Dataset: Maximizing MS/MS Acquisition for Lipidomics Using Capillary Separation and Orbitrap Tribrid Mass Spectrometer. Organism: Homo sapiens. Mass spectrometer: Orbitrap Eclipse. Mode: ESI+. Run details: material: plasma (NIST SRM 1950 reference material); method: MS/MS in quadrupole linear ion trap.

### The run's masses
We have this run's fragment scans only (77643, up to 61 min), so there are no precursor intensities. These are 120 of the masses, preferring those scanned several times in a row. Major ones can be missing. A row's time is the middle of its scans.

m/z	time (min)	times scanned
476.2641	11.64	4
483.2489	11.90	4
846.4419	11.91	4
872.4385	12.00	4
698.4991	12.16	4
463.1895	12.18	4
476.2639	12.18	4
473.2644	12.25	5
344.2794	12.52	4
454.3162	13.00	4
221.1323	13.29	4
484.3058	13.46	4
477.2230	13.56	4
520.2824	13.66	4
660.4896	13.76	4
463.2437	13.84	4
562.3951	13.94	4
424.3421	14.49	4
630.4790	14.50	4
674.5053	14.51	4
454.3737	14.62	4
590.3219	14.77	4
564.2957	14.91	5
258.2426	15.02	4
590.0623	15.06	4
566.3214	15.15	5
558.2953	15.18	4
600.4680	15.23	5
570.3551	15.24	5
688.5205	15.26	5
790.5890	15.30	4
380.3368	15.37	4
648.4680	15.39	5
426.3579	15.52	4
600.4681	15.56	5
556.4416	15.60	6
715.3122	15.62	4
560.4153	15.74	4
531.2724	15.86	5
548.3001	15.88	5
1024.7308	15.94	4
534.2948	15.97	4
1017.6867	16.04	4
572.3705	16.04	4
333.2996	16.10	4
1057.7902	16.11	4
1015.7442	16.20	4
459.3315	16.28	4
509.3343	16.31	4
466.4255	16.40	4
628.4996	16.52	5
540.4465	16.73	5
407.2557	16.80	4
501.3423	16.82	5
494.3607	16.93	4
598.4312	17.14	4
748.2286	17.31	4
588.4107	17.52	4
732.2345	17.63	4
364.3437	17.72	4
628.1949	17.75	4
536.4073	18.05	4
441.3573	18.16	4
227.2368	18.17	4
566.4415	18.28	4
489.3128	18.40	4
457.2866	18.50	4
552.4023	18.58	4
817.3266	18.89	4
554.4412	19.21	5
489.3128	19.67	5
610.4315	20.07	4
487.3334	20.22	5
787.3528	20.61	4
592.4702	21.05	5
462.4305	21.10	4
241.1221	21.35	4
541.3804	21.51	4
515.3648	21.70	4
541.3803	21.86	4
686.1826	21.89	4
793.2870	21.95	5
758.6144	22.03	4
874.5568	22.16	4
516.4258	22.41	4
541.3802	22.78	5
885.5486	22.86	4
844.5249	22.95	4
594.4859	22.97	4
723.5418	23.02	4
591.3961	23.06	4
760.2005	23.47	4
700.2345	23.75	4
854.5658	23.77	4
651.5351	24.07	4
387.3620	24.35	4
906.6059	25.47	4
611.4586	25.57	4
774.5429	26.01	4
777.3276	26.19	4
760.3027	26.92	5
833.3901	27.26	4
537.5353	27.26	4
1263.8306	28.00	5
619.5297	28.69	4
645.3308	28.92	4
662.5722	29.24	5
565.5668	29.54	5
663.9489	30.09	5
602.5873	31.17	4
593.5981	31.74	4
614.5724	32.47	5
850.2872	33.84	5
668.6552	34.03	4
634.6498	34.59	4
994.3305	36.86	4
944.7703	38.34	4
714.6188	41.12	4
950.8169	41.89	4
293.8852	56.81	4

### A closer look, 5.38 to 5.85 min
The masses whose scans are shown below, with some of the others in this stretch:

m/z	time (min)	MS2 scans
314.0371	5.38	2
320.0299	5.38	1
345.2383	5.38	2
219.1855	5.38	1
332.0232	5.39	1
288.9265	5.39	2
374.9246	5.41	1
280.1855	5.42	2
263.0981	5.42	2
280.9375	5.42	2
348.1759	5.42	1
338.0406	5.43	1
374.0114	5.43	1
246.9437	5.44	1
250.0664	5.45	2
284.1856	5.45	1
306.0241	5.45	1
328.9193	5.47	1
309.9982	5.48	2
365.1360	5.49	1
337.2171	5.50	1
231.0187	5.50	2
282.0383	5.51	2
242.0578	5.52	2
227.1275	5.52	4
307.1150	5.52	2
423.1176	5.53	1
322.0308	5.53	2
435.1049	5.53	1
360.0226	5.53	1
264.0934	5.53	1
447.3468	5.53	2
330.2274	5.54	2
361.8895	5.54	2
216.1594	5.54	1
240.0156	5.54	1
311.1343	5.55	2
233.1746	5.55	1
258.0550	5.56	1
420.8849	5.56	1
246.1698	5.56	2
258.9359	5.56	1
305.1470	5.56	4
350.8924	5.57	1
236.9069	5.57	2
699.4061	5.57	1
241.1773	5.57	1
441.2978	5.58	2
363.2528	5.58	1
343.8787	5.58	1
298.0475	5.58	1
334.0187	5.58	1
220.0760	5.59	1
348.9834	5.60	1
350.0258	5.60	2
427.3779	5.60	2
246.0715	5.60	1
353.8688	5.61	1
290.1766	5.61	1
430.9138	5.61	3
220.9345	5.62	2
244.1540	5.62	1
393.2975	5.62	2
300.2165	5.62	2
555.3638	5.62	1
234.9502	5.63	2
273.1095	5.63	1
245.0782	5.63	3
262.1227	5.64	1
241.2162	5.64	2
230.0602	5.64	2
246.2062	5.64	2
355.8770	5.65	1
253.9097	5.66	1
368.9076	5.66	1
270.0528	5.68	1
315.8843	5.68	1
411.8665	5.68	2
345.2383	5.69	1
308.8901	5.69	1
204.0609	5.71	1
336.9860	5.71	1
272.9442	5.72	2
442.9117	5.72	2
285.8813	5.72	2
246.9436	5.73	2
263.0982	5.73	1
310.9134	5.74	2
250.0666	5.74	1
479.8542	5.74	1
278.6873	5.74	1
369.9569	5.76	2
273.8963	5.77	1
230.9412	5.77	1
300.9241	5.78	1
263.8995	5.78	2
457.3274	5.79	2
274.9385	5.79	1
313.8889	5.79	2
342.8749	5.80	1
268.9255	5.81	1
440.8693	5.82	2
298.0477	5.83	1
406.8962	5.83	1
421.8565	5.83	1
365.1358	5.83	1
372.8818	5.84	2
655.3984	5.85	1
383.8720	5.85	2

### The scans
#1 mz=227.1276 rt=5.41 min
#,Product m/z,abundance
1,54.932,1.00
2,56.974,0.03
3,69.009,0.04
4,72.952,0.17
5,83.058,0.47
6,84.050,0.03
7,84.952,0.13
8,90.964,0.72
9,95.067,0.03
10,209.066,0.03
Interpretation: Ion formula C12H19O4+; adduct and structure open. This scan alone may not settle the call. Some main peaks are unassigned, so the spectrum may be mixed.

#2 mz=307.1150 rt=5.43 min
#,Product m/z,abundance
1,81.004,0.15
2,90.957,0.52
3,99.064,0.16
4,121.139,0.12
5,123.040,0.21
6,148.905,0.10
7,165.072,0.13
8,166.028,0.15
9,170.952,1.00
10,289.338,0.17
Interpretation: Ion formula probably C14H20NaO6+. Another ion of the same compound would help confirm this. Some main peaks are unassigned, so the spectrum may be mixed.

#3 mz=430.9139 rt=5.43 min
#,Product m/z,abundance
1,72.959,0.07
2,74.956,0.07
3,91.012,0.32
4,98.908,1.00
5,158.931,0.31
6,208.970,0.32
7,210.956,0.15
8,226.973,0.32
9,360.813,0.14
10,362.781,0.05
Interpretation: Reads as salt cluster ion. This scan alone may not settle the call.

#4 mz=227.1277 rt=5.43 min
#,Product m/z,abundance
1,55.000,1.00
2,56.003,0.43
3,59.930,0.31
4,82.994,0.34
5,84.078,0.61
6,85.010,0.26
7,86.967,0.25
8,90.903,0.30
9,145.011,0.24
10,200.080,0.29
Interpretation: Ion formula C12H19O4+; adduct and structure open. This scan alone may not settle the call. Some main peaks are unassigned, so the spectrum may be mixed.

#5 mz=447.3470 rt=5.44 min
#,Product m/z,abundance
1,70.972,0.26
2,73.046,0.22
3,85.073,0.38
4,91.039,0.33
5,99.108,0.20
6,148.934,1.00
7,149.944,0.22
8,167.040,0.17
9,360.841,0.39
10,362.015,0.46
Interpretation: Ion formula probably C28H47O4+. This scan alone may not settle the call. Some main peaks are unassigned, so the spectrum may be mixed.

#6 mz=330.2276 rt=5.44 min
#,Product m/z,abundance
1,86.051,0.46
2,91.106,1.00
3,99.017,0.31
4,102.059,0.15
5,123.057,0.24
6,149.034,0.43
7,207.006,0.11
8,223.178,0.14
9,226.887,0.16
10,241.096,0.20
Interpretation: Ion formula probably C17H32NO5+. This scan alone may not settle the call. Some main peaks are unassigned, so the spectrum may be mixed.

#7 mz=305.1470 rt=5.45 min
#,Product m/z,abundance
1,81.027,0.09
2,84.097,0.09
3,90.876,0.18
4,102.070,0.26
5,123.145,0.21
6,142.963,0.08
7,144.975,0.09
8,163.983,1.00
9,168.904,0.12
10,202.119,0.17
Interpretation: Ion formula C14H22N2NaO4+; adduct and structure open. This scan alone may not settle the call.
Annotated peaks:
  163.983: C4HN2NaO4+•
  202.119: C11H17NNaO+

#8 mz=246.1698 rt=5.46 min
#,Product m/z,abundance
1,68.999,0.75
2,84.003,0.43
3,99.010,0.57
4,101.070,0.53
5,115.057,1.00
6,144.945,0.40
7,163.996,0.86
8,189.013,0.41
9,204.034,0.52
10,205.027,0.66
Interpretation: Ion formula probably C12H24NO4+. Some main peaks are unassigned, so the spectrum may be mixed.

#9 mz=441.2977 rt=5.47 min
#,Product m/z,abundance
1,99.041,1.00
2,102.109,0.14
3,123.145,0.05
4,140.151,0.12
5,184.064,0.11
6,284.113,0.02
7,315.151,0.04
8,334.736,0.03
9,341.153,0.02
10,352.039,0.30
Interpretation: Ion formula probably C26H42NaO4+.
Annotated peaks:
  99.041: C3H8NaO2+
Ranked candidates for C26H42O4 [M+Na]+:
  Maxacalcitol, C=C1C(=CC=C2CCCC3(C)C2CCC3C(C)OCCC(C)(C)O)CC(O)CC1O 32%
  Diisononyl phthalate, CC(C)CCCCCCOC(=O)c1ccccc1C(=O)OCCCCCCC(C)C 10%
  not listed 58%

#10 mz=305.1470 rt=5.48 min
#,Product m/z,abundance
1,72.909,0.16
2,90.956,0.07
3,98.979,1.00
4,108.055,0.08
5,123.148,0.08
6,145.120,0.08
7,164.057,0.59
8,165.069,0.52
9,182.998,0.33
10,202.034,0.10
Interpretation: Ion formula C14H22N2NaO4+; adduct and structure open. This scan alone may not settle the call. Some main peaks are unassigned, so the spectrum may be mixed.

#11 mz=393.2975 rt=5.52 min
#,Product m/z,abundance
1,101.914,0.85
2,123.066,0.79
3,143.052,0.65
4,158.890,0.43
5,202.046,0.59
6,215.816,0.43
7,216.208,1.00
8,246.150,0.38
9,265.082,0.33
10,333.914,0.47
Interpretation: Ion formula probably C22H42NaO4+. Another ion of the same compound would help confirm this. Some main peaks are unassigned, so the spectrum may be mixed.

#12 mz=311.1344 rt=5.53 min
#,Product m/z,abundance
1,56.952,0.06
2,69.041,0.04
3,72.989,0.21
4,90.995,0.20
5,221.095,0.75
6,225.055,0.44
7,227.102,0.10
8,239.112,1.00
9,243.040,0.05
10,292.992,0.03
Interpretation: Reads as siloxane background ion. This scan alone may not settle the call.

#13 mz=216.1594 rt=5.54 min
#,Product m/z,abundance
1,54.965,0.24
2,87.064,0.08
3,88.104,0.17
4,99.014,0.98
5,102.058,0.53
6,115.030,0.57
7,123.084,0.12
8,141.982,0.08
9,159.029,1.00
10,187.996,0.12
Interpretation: Ion formula probably C11H22NO3+. Some main peaks are unassigned, so the spectrum may be mixed.

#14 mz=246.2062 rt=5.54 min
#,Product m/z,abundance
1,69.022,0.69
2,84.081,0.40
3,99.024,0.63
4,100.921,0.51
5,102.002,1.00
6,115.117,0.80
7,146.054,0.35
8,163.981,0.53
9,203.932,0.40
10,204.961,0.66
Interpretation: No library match. No formula scored well.

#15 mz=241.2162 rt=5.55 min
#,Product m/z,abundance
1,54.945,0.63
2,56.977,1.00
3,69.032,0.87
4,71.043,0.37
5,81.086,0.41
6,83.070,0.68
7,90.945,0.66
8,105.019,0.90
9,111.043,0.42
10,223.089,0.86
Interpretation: Ion formula probably C15H29O2+. Some main peaks are unassigned, so the spectrum may be mixed.

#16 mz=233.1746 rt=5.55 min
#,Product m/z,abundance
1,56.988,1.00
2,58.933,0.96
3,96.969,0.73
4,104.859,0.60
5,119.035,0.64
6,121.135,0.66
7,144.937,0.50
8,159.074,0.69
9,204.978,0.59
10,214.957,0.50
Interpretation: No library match. No formula scored well.

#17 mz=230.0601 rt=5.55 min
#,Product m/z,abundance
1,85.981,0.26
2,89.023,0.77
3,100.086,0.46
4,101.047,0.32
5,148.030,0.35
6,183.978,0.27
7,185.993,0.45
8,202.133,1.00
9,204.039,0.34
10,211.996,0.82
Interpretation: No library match. No formula scored well.

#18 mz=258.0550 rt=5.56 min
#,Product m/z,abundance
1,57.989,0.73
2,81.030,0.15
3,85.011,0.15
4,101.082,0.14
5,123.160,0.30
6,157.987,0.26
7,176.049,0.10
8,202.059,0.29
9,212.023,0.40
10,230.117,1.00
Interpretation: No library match. No formula scored well.

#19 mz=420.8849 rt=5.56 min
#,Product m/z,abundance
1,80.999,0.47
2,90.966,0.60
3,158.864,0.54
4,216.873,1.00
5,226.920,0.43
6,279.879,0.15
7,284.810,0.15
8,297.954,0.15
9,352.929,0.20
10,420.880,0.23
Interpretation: Reads as inorganic or metal-containing ion.

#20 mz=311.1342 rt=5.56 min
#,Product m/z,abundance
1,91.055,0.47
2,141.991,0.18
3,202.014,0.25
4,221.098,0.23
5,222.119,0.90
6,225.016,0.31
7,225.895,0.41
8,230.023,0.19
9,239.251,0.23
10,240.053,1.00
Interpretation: Reads as siloxane background ion. This scan alone may not settle the call.

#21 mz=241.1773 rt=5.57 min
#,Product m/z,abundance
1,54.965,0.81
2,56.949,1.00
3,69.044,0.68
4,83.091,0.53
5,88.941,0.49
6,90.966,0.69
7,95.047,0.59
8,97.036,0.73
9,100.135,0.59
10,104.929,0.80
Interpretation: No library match. No formula scored well.

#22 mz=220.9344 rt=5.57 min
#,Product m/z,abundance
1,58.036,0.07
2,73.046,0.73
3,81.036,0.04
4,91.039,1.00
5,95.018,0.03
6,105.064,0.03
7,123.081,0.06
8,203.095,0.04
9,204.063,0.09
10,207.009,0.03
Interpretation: Reads as siloxane background ion. This scan alone may not settle the call.

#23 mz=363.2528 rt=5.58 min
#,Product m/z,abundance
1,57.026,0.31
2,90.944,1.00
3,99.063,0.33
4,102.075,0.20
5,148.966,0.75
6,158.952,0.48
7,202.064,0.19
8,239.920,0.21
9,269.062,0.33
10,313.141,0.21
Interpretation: Ion formula probably C22H35O4+. Some main peaks are unassigned, so the spectrum may be mixed.

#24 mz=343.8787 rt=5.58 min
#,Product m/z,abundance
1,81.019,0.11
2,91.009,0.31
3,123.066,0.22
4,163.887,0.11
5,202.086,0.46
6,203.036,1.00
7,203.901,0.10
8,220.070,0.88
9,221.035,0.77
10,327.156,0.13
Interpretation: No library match. No formula scored well.

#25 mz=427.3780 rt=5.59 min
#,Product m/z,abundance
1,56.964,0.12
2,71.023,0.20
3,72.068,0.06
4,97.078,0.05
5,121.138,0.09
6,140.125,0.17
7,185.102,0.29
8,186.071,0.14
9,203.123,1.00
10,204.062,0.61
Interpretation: Ion formula C26H51O4+; adduct and structure open. This scan alone may not settle the call. Some main peaks are unassigned, so the spectrum may be mixed.

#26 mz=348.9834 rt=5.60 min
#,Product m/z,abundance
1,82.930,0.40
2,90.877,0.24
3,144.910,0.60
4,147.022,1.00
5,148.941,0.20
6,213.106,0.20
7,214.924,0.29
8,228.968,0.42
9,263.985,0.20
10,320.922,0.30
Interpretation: Reads as inorganic or metal-containing ion.

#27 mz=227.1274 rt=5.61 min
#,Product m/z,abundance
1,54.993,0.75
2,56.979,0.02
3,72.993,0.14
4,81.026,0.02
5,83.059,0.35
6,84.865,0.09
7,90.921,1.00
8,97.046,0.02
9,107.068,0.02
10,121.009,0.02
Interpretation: Ion formula C12H19O4+; adduct and structure open. This scan alone may not settle the call. Some main peaks are unassigned, so the spectrum may be mixed.

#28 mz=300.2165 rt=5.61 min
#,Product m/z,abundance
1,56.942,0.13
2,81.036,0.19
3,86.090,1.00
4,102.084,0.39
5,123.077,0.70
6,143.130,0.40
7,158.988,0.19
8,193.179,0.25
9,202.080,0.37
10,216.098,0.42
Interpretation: Ion formula probably C16H30NO4+. This scan alone may not settle the call. Some main peaks are unassigned, so the spectrum may be mixed.

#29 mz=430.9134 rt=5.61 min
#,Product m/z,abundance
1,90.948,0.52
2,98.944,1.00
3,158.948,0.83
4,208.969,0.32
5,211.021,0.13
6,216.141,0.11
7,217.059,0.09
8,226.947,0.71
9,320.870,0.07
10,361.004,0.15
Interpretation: Reads as salt cluster ion.

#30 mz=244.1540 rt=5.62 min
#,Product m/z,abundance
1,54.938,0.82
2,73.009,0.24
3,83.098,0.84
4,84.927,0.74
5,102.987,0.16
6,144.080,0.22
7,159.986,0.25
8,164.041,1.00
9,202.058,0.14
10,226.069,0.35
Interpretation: Ion formula probably C12H22NO4+. This scan alone may not settle the call. Some main peaks are unassigned, so the spectrum may be mixed.

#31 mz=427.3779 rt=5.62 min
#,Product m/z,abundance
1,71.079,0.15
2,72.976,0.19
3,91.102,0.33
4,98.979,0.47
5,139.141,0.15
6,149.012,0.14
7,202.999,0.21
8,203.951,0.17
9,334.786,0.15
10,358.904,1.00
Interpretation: Ion formula C26H51O4+; adduct and structure open. This scan alone may not settle the call. Some main peaks are unassigned, so the spectrum may be mixed.

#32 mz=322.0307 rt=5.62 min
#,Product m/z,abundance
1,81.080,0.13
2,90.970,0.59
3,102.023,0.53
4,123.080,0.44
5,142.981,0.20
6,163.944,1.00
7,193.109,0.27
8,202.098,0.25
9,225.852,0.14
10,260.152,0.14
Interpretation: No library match. No formula scored well.

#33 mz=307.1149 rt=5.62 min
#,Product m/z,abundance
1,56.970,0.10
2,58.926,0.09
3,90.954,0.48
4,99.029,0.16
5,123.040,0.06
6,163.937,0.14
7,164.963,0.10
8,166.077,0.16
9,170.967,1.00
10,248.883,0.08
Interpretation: Ion formula probably C14H20NaO6+. Another ion of the same compound would help confirm this. Some main peaks are unassigned, so the spectrum may be mixed.

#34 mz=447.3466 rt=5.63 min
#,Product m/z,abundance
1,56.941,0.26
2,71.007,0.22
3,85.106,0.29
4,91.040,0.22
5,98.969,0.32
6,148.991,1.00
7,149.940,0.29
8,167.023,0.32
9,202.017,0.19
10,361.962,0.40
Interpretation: Ion formula probably C28H47O4+. Some main peaks are unassigned, so the spectrum may be mixed.

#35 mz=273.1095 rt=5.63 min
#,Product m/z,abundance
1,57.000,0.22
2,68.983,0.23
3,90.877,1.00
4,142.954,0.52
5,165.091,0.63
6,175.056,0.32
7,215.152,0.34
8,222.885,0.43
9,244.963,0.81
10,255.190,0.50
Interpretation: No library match. No formula scored well.

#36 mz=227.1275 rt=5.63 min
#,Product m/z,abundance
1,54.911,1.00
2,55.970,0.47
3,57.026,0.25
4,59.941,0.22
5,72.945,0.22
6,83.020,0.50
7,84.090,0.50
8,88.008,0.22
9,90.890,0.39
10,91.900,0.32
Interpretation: Ion formula C12H19O4+; adduct and structure open. This scan alone may not settle the call. Some main peaks are unassigned, so the spectrum may be mixed.

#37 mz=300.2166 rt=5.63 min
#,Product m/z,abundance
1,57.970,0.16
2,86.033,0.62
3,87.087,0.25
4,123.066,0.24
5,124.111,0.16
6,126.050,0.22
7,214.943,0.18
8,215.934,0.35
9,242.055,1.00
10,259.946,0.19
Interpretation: Ion formula probably C16H30NO4+. This scan alone may not settle the call. Some main peaks are unassigned, so the spectrum may be mixed.

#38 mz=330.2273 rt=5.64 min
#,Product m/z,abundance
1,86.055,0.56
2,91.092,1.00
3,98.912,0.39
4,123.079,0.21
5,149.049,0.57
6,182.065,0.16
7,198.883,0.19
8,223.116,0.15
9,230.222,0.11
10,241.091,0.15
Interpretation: Ion formula probably C17H32NO5+. Some main peaks are unassigned, so the spectrum may be mixed.

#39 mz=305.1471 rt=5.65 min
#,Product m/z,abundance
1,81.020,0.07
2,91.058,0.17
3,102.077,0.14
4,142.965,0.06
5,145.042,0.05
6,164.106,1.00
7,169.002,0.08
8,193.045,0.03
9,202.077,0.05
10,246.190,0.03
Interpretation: Ion formula C14H22N2NaO4+; adduct and structure open. This scan alone may not settle the call.
Annotated peaks:
  164.106: C10H14NO+

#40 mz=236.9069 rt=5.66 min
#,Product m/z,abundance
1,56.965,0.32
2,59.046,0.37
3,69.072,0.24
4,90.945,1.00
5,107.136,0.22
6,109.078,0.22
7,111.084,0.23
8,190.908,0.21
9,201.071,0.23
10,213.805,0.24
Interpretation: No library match. No formula scored well.

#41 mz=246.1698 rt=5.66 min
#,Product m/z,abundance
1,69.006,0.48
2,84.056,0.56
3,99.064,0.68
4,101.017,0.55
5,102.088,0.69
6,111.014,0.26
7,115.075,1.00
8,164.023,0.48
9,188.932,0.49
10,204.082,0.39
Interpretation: Ion formula probably C12H24NO4+. Some main peaks are unassigned, so the spectrum may be mixed.

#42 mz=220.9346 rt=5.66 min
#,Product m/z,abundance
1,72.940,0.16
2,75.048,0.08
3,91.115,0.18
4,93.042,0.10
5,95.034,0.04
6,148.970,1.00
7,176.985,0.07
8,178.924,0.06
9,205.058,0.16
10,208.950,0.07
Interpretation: Reads as siloxane background ion. This scan alone may not settle the call.

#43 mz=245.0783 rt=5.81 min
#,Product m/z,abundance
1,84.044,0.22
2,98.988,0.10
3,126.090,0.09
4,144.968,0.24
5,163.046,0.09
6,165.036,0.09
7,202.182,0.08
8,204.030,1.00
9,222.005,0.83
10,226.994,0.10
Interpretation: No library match. No formula scored well.

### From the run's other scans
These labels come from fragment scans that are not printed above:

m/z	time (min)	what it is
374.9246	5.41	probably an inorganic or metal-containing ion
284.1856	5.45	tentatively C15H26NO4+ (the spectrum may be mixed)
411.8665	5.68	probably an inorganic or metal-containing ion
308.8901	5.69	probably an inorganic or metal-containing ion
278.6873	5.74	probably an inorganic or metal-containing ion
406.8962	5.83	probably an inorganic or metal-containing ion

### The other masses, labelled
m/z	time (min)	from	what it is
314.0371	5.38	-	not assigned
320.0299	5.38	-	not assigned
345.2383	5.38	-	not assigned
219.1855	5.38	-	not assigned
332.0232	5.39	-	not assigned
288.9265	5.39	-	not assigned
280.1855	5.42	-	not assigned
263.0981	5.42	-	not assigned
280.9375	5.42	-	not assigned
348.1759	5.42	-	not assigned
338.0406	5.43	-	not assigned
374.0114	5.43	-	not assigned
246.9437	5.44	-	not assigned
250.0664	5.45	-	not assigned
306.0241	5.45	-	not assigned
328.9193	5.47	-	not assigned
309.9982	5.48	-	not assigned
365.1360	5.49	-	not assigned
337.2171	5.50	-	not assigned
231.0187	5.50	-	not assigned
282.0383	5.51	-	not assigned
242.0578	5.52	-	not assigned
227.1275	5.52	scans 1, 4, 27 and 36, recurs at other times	probably C12H19O4+ (the spectrum may be mixed) (perhaps background, or a peak's tail)
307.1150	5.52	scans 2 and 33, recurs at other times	tentatively C14H20NaO6+ (the spectrum may be mixed) (perhaps background, or a peak's tail)
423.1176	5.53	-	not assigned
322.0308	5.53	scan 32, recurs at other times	not assigned (perhaps background, or a peak's tail)
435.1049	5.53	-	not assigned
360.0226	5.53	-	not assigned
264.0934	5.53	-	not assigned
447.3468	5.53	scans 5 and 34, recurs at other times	tentatively C28H47O4+ (the spectrum may be mixed) (perhaps background, or a peak's tail)
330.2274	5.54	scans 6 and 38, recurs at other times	tentatively C17H32NO5+ (the spectrum may be mixed) (perhaps background, or a peak's tail)
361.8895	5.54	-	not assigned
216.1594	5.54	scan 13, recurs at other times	tentatively C11H22NO3+ (the spectrum may be mixed) (perhaps background, or a peak's tail)
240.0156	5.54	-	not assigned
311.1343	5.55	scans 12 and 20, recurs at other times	probably a siloxane background ion (perhaps background, or a peak's tail)
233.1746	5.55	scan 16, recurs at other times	not assigned (perhaps background, or a peak's tail)
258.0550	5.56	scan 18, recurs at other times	not assigned (perhaps background, or a peak's tail)
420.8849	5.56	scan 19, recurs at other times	probably an inorganic or metal-containing ion (perhaps background, or a peak's tail)
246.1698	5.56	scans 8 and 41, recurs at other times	tentatively C12H24NO4+ (the spectrum may be mixed) (perhaps background, or a peak's tail)
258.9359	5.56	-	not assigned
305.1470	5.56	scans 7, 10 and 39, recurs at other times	probably C14H22N2NaO4+ (perhaps background, or a peak's tail)
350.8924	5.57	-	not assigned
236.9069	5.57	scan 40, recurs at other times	not assigned (perhaps background, or a peak's tail)
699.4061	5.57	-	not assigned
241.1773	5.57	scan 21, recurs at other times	not assigned (perhaps background, or a peak's tail)
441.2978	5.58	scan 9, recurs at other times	tentatively C26H42NaO4+ (perhaps background, or a peak's tail)
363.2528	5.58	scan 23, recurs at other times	tentatively C22H35O4+ (the spectrum may be mixed) (perhaps background, or a peak's tail)
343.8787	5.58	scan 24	not assigned
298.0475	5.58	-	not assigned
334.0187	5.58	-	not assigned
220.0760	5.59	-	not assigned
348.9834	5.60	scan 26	probably an inorganic or metal-containing ion
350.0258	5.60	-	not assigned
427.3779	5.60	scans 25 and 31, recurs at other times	probably C26H51O4+ (the spectrum may be mixed) (perhaps background, or a peak's tail)
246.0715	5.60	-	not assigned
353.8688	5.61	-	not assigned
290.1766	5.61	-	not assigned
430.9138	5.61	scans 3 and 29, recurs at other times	probably a salt cluster ion (perhaps background, or a peak's tail)
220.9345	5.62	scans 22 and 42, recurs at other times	probably a siloxane background ion (perhaps background, or a peak's tail)
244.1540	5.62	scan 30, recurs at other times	tentatively C12H22NO4+ (the spectrum may be mixed) (perhaps background, or a peak's tail)
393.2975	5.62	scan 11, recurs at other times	tentatively C22H42NaO4+ (the spectrum may be mixed) (perhaps background, or a peak's tail)
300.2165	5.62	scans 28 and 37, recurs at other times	tentatively C16H30NO4+ (the spectrum may be mixed) (perhaps background, or a peak's tail)
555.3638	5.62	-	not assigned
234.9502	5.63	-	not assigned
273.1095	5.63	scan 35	not assigned
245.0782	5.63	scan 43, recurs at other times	not assigned (perhaps background, or a peak's tail)
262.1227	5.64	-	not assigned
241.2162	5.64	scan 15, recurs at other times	tentatively C15H29O2+ (the spectrum may be mixed) (perhaps background, or a peak's tail)
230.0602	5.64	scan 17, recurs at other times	not assigned (perhaps background, or a peak's tail)
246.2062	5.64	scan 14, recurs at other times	not assigned (perhaps background, or a peak's tail)
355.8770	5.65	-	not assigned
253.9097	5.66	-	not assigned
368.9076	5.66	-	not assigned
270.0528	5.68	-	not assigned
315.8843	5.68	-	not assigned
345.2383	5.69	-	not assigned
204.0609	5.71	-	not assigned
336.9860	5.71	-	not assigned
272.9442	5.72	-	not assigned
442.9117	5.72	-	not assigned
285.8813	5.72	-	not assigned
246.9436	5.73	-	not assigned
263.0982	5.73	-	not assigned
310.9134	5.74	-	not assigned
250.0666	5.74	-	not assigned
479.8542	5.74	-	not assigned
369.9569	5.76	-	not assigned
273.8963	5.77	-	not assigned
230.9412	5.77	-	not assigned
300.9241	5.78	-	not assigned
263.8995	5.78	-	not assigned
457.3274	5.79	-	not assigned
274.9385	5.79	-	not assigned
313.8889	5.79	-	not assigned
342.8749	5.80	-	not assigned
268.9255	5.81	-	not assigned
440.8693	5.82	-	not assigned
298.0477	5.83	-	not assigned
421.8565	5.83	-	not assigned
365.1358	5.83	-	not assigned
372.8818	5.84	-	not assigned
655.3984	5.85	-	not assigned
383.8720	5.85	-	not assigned